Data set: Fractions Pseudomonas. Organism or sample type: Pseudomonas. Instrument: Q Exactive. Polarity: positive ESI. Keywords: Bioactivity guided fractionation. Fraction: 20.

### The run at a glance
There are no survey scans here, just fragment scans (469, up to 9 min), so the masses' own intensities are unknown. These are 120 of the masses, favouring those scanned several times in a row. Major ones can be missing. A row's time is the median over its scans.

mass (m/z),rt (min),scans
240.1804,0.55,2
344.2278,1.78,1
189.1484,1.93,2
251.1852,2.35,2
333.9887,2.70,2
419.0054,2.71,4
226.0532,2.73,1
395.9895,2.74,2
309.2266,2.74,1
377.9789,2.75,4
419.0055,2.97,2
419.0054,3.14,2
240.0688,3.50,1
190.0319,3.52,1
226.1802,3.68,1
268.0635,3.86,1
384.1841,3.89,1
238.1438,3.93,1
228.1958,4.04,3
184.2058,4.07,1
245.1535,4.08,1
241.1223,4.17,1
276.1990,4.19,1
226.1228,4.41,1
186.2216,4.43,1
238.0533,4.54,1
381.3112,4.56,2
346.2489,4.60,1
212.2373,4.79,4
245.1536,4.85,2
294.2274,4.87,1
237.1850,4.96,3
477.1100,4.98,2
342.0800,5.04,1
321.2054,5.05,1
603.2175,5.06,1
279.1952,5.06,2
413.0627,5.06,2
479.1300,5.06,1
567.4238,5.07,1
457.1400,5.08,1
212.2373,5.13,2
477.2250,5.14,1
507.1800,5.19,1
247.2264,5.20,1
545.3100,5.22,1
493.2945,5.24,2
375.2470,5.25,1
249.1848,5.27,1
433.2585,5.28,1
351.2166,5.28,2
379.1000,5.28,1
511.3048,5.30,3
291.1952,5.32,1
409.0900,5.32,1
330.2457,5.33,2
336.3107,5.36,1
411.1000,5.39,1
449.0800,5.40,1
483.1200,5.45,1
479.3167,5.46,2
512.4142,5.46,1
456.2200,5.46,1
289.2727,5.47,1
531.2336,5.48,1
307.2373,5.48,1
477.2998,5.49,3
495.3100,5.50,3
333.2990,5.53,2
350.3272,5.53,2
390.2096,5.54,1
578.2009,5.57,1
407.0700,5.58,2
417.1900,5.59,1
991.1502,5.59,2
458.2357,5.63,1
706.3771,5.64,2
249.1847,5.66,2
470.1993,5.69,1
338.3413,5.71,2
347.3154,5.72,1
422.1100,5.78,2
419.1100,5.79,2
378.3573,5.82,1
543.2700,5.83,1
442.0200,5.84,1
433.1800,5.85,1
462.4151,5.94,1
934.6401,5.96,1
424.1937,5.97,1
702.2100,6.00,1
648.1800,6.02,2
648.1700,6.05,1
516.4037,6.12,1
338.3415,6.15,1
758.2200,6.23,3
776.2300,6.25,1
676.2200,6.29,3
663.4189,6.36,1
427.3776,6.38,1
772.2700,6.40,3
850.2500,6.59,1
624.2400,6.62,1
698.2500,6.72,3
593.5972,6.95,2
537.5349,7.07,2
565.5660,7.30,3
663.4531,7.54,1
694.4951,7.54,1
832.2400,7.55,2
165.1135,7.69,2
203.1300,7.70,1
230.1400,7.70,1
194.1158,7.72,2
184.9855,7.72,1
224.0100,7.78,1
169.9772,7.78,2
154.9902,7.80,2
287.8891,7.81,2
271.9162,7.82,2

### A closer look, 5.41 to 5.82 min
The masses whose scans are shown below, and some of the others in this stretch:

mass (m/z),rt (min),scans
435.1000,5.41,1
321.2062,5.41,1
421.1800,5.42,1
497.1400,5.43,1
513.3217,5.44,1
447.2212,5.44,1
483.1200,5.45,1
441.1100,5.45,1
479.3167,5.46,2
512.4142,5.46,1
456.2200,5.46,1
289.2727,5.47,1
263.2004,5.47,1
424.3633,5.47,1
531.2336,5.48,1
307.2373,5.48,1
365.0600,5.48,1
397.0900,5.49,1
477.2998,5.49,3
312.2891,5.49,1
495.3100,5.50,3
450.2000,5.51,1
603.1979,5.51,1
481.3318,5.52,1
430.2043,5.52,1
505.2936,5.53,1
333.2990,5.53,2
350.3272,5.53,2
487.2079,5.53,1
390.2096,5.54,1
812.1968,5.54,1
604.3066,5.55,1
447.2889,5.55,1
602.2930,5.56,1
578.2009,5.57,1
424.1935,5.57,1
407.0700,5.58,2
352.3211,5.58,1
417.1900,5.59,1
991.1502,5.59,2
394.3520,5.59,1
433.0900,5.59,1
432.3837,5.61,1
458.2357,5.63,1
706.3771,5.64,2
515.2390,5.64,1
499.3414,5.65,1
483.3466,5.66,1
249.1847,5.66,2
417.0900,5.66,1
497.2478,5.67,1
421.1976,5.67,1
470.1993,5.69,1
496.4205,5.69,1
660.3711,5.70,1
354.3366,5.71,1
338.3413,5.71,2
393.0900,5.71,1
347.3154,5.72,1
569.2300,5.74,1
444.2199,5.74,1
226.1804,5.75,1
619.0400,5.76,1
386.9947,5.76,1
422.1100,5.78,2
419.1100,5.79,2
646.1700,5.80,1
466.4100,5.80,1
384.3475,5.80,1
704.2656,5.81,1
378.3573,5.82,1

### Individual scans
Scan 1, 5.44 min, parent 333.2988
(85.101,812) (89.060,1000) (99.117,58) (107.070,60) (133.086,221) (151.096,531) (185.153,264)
The ion is C19H41O4+. Likely class: Organooxygen compounds.
Peak formulas, by exact mass: 85.101: C6H13+ | 99.117: C7H15+ | 107.070: C4H11O3+ | 151.096: C6H15O4+

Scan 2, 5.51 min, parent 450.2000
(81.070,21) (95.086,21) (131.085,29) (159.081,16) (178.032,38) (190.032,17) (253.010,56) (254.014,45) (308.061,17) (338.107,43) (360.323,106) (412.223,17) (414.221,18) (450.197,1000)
Fragments with one fitting formula: 131.085 C10H11+, 95.086 C7H11+, 81.070 C6H9+.

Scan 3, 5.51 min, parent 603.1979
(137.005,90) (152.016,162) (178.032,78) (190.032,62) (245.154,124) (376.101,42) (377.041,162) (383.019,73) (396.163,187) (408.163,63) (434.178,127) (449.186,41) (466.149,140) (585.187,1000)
Tentative formulas, best first: C33H35N2O5S2+ 0.19. Mass differences fit H2O to 585.187.

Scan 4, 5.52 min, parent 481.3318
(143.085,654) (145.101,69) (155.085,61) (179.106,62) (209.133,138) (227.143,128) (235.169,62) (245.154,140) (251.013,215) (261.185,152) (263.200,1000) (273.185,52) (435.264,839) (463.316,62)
Fragments with one fitting formula: 155.085 C12H11+, 145.101 C11H13+, 143.085 C11H11+.

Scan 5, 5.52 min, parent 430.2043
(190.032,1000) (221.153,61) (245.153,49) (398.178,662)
Tentative formulas, best first: C24H32NO4S+ 0.81. If right, neutral C24H31NO4S, [M+H]+. Under C24H32NO4S+: fragment formulas: 398.178 C23H28NO3S+, 245.153 C16H21O2+, 221.153 C14H21O2+, 190.032 C10H8NOS+. Mass differences fit CH4O to 398.178.

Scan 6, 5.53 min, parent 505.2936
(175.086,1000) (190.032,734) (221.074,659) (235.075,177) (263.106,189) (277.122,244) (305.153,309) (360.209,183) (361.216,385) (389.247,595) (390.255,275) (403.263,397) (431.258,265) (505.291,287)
Tentative formulas, best first: C24H45N2O7S+ 0.21.

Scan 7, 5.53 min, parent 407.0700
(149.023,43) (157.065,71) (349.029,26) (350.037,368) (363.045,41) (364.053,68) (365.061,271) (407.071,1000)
Tentative formulas, best first: C21H15N2O5S+ 0.37. Mass differences fit C2H2O to 365.061.

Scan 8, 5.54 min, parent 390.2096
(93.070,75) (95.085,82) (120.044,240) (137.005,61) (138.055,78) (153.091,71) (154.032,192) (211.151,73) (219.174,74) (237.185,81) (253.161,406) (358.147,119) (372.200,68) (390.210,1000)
C22H32NO3S+; most likely C22H31NO3S as [M+H]+. No structure assigned.
Peak formulas, by exact mass: 93.070: C7H9+ | 95.085: C7H11+ | 120.044: C7H6NO+ | 137.005: C7H5OS+ | 138.055: C7H8NO2+ | 153.091: C9H13O2+ | 154.032: C7H8NOS+ | 211.151: C13H23S+ | 219.174: C15H23O+ | 237.185: C15H25O2+ | 253.161: C15H25OS+ | 372.200: C22H30NO2S+ | 390.210: C22H32NO3S+ precursor

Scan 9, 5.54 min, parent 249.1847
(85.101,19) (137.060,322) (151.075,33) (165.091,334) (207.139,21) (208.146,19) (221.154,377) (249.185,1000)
The ion is C16H25O2+.
Peak formulas, by exact mass: 85.101: C6H13+ | 137.060: C8H9O2+ | 151.075: C9H11O2+ | 165.091: C10H13O2+ | 207.139: C13H19O2+ | 221.154: C14H21O2+ | 249.185: C16H25O2+ precursor

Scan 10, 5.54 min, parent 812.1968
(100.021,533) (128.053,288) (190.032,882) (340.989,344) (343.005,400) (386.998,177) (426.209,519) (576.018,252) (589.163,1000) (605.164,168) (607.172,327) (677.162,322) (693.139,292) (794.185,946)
Mass differences fit H2O to 794.185.

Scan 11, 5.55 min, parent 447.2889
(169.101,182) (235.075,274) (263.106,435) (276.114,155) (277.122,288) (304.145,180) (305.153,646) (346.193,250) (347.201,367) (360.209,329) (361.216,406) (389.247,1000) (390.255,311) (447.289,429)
The ion is best explained as C30H39O3+.
Peak formulas, by exact mass: 169.101: C13H13+ | 235.075: C16H11O2+ | 263.106: C18H15O2+ | 276.114: C19H16O2+• | 277.122: C19H17O2+ | 304.145: C21H20O2+• | 305.153: C21H21O2+ | 346.193: C24H26O2+• | 347.201: C24H27O2+ | 360.209: C25H28O2+• | 361.216: C25H29O2+ | 389.247: C27H33O2+ | 390.255: C27H34O2+• | 447.289: C30H39O3+ precursor

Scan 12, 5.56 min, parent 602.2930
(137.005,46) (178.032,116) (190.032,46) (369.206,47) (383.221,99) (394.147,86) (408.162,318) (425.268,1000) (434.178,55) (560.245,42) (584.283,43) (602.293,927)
Tentative formulas, best first: C30H45NNaO10+ 0.21.

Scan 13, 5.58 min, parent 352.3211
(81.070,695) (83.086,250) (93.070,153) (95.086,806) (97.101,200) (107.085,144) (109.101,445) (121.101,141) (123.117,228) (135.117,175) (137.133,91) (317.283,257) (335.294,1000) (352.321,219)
C22H42NO2+; most likely C22H38O2 as [M+NH4]+. No structure assigned.
Peak formulas, by exact mass: 81.070: C6H9+ | 83.086: C6H11+ | 93.070: C7H9+ | 95.086: C7H11+ | 97.101: C7H13+ | 107.085: C8H11+ | 109.101: C8H13+ | 121.101: C9H13+ | 123.117: C9H15+ | 135.117: C10H15+ | 137.133: C10H17+ | 317.283: C22H37O+ | 335.294: C22H39O2+ | 352.321: C22H42NO2+ precursor

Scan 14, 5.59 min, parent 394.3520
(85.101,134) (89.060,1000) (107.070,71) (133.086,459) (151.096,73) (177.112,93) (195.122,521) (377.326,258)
C21H48NO5+; most likely C21H44O5 as [M+NH4]+. No structure assigned.
Possible structures for C21H44O5 [M+NH4]+ (probability): 2-[2-[2-(2-tridecoxyethoxy)ethoxy]ethoxy]ethanol, CCCCCCCCCCCCCOCCOCCOCCOCCO 13% | 2-[2-[2-(2-tridecan-7-yloxyethoxy)ethoxy]ethoxy]ethanol, CCCCCCC(CCCCCC)OCCOCCOCCOCCO 6% | CCCCCCCCCCCC(C)OCCOCCOCCOCCO (in silico) 4% | other 77%
Peak formulas, by exact mass: 85.101: C6H13+ | 107.070: C4H11O3+ | 151.096: C6H15O4+ | 195.122: C8H19O5+ | 377.326: C21H45O5+

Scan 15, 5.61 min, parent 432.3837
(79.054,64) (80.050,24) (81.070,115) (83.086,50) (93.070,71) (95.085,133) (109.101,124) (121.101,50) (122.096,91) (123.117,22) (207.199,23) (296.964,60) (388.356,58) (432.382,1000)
Tentative composition C28H50NO2+.
Peak formulas, by exact mass: 79.054: C6H7+ | 80.050: C5H6N+ | 81.070: C6H9+ | 83.086: C6H11+ | 93.070: C7H9+ | 95.085: C7H11+ | 109.101: C8H13+ | 121.101: C9H13+ | 122.096: C8H12N+ | 123.117: C9H15+ | 388.356: C26H46NO+ | 432.382: C28H50NO2+ precursor

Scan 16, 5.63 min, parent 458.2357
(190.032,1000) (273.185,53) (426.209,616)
Tentative formulas, best first: C26H36NO4S+ 0.86. If right, neutral C26H35NO4S, [M+H]+. Under C26H36NO4S+: fragments: 426.209 C25H32NO3S+, 273.185 C18H25O2+, 190.032 C10H8NOS+. Mass differences fit CH4O to 426.209.

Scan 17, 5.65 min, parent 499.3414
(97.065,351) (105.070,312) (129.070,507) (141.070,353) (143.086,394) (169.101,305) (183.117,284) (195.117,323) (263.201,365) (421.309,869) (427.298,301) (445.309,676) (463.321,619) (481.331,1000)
The ion is C31H47O5+.
Peak formulas, by exact mass: 97.065: C6H9O+ | 105.070: C8H9+ | 129.070: C10H9+ | 141.070: C11H9+ | 143.086: C11H11+ | 169.101: C13H13+ | 183.117: C14H15+ | 195.117: C15H15+ | 263.201: C17H27O2+ | 421.309: C29H41O2+ | 427.298: C31H39O+ | 445.309: C31H41O2+ | 463.321: C31H43O3+ | 481.331: C31H45O4+

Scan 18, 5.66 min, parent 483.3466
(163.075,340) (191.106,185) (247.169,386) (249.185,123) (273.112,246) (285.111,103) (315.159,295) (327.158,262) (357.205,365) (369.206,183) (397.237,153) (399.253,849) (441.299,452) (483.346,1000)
The ion is C31H47O4+.
Peak formulas, by exact mass: 163.075: C10H11O2+ | 191.106: C12H15O2+ | 247.169: C16H23O2+ | 249.185: C16H25O2+ | 273.112: C16H17O4+ | 285.111: C17H17O4+ | 315.159: C19H23O4+ | 327.158: C20H23O4+ | 357.205: C22H29O4+ | 369.206: C23H29O4+ | 397.237: C25H33O4+ | 399.253: C25H35O4+ | 441.299: C28H41O4+ | 483.346: C31H47O4+ precursor

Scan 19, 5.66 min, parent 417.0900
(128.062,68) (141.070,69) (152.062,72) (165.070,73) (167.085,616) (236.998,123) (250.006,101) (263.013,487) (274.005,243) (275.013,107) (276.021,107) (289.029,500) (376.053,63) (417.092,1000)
Tentative composition C25H19Cl2N2+.
Peak formulas, by exact mass: 128.062: C10H8+• | 141.070: C11H9+ | 152.062: C12H8+• | 165.070: C13H9+ | 167.085: C13H11+ | 236.998: C11H7Cl2N2+ | 250.006: C12H8Cl2N2+• | 263.013: C13H9Cl2N2+ | 274.005: C14H8Cl2N2+• | 275.013: C14H9Cl2N2+ | 276.021: C14H10Cl2N2+• | 289.029: C15H11Cl2N2+ | 376.053: C22H14Cl2N2+• | 417.092: C25H19Cl2N2+ precursor

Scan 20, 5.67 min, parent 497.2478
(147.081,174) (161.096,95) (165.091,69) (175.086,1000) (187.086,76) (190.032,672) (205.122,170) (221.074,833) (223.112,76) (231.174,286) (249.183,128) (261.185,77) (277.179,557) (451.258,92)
Tentative formulas, best first: C28H37N2O4S+ 0.11.

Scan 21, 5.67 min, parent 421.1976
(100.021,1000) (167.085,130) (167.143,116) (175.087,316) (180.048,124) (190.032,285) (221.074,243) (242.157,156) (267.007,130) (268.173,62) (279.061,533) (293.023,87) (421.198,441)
Tentative composition C22H33N2O2S2+.
Peak formulas, by exact mass: 100.021: C4H6NS+ | 167.143: C11H19O+ | 175.087: C10H11N2O+ | 180.048: C9H10NOS+ | 190.032: C10H8NOS+ | 221.074: C11H13N2OS+ | 242.157: C13H24NOS+ | 268.173: C15H26NOS+ | 279.061: C13H15N2OS2+ | 421.198: C22H33N2O2S2+ precursor

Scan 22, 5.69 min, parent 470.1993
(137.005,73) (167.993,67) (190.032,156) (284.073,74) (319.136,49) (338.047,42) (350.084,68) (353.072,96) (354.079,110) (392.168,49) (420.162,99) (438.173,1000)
Tentative formulas, best first: C26H32NO5S+ 0.42. Mass differences fit CH4O to 438.173.

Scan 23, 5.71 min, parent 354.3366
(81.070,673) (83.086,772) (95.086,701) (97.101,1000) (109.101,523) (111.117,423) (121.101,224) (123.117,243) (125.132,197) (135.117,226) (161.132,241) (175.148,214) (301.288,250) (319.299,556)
The ion is C22H44NO2+.
Peak formulas, by exact mass: 81.070: C6H9+ | 83.086: C6H11+ | 95.086: C7H11+ | 97.101: C7H13+ | 109.101: C8H13+ | 111.117: C8H15+ | 121.101: C9H13+ | 123.117: C9H15+ | 125.132: C9H17+ | 135.117: C10H15+ | 161.132: C12H17+ | 175.148: C13H19+ | 301.288: C22H37+ | 319.299: C22H39O+

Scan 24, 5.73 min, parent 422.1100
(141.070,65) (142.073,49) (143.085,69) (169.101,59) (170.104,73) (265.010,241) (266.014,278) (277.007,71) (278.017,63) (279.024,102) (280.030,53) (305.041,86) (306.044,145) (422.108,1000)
Fragments with one fitting formula: 169.101 C13H13+, 143.085 C11H11+, 141.070 C11H9+.

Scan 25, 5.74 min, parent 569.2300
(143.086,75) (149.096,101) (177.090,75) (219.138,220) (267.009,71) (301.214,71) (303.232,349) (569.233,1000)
Tentative formulas, best first: C31H38O8P+ 0.18; C20H41O18+ 0.17; C21H37N4O14+ 0.13. Fragments with one fitting formula: 143.086 C11H11+.

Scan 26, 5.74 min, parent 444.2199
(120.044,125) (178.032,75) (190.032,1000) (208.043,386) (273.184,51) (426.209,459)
C25H34NO4S+; most likely C25H33NO4S as [M+H]+. No structure assigned.
Peak formulas, by exact mass: 120.044: C7H6NO+ | 178.032: C9H8NOS+ | 190.032: C10H8NOS+ | 208.043: C10H10NO2S+ | 273.184: C18H25O2+ | 426.209: C25H32NO3S+

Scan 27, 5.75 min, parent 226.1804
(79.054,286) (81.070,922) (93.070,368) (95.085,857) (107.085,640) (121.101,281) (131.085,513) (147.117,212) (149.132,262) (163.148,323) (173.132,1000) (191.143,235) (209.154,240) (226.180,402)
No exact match. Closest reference: Brassylic acid, O=C(O)CCCCCCCCCCCC(=O)O ([M+H-H2O]+ 227.1642), shifted by -0.9840 (+HN -O). Ion formula C13H24NO2+. Likely change: O replaced by NH (such as acid to amide). The scaffold is a hypothesis.
Peak formulas, by exact mass: 79.054: C6H7+ | 81.070: C6H9+ | 93.070: C7H9+ | 95.085: C7H11+ | 107.085: C8H11+ | 121.101: C9H13+ | 131.085: C10H11+ | 147.117: C11H15+ | 149.132: C11H17+ | 163.148: C12H19+ | 173.132: C13H17+ | 191.143: C13H19O+ | 209.154: C13H21O2+ | 226.180: C13H24NO2+ precursor

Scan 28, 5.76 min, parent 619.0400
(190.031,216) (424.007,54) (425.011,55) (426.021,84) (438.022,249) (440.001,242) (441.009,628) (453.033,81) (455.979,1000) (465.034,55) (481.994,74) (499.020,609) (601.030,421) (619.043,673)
Tentative formulas, best first: C26H21O14P2+ 0.37. Mass differences fit H2O to 601.030.

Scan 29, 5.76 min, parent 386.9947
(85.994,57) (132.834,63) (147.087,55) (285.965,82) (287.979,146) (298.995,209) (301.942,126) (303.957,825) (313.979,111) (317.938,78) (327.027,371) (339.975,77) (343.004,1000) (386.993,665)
Tentative formulas, best first: C13H11N2O8S2+ 0.76. If right, neutral C13H10N2O8S2, [M+H]+. Under C13H11N2O8S2+: assigned ions: 343.004 C12H11N2O6S2+, 327.027 C12H11N2O7S+, 313.979 C11H8NO6S2+, 303.957 C9H6NO7S2+, 287.979 C9H6NO8S+. Mass differences fit CO2 to 343.004.

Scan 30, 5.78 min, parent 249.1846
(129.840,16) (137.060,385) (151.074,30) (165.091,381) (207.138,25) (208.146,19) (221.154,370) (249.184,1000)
The ion is C16H25O2+.
Peak formulas, by exact mass: 137.060: C8H9O2+ | 151.074: C9H11O2+ | 165.091: C10H13O2+ | 207.138: C13H19O2+ | 221.154: C14H21O2+ | 249.184: C16H25O2+ precursor

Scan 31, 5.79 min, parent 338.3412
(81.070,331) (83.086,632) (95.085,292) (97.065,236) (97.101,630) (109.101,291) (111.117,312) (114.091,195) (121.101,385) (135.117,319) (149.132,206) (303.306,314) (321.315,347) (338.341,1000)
The ion is C22H44NO+. Likely class: Fatty Acyls.
Peak formulas, by exact mass: 81.070: C6H9+ | 83.086: C6H11+ | 95.085: C7H11+ | 97.065: C6H9O+ | 97.101: C7H13+ | 109.101: C8H13+ | 111.117: C8H15+ | 114.091: C6H12NO+ | 121.101: C9H13+ | 135.117: C10H15+ | 149.132: C11H17+ | 303.306: C22H39+ | 321.315: C22H41O+ | 338.341: C22H44NO+ precursor

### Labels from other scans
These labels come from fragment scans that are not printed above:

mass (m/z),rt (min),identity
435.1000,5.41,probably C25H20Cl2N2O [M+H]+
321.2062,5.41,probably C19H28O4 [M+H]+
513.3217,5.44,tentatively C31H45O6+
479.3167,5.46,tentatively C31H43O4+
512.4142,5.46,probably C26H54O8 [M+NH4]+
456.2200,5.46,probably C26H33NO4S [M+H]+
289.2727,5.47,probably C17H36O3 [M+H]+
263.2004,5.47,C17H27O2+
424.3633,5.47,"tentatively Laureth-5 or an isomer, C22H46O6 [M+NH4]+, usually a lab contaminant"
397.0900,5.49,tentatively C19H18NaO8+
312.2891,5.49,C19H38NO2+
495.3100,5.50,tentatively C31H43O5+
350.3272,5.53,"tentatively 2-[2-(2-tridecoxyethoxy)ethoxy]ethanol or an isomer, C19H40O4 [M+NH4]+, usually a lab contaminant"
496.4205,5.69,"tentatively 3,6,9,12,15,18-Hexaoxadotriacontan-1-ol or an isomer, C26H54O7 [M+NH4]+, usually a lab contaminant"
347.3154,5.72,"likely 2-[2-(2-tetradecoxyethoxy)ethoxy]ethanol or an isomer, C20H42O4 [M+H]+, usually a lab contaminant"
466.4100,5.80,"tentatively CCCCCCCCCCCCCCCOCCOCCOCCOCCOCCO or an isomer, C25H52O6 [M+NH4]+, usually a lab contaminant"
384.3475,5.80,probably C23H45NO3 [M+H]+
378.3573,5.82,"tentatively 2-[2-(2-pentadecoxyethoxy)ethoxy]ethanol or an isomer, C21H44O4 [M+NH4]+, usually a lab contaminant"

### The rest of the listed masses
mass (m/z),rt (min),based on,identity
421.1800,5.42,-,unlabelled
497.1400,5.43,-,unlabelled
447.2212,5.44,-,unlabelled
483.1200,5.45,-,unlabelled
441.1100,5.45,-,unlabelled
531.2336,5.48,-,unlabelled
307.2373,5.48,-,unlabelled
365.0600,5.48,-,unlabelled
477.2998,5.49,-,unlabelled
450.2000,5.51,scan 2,unlabelled
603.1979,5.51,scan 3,unlabelled
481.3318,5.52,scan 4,unlabelled
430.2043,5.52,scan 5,unlabelled
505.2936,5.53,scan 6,unlabelled
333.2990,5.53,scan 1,C19H41O4+
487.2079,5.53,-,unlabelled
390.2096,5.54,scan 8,probably C22H31NO3S [M+H]+
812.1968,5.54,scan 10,unlabelled
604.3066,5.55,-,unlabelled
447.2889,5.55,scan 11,C30H39O3+
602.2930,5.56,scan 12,unlabelled
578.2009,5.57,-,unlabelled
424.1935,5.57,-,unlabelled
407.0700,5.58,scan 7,unlabelled
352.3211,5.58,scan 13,probably C22H38O2 [M+NH4]+
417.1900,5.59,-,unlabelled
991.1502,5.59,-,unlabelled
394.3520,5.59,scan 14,probably C21H44O5 [M+NH4]+
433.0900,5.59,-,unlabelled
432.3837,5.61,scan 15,tentatively C28H50NO2+
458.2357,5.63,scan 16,unlabelled
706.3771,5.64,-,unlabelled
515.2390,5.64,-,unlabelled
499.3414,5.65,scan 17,C31H47O5+
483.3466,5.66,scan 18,C31H47O4+
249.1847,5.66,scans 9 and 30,C16H25O2+
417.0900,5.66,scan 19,tentatively C25H19Cl2N2+
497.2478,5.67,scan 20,unlabelled
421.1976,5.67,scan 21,tentatively C22H33N2O2S2+
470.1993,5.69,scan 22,unlabelled
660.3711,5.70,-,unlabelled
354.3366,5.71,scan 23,C22H44NO2+
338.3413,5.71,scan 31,C22H44NO+
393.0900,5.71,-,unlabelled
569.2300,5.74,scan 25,unlabelled
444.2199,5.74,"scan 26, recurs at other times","probably C25H33NO4S [M+H]+ (perhaps background, or a peak's tail)"
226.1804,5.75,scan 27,C13H24NO2+
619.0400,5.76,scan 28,unlabelled
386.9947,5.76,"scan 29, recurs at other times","unlabelled (perhaps background, or a peak's tail)"
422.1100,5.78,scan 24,unlabelled
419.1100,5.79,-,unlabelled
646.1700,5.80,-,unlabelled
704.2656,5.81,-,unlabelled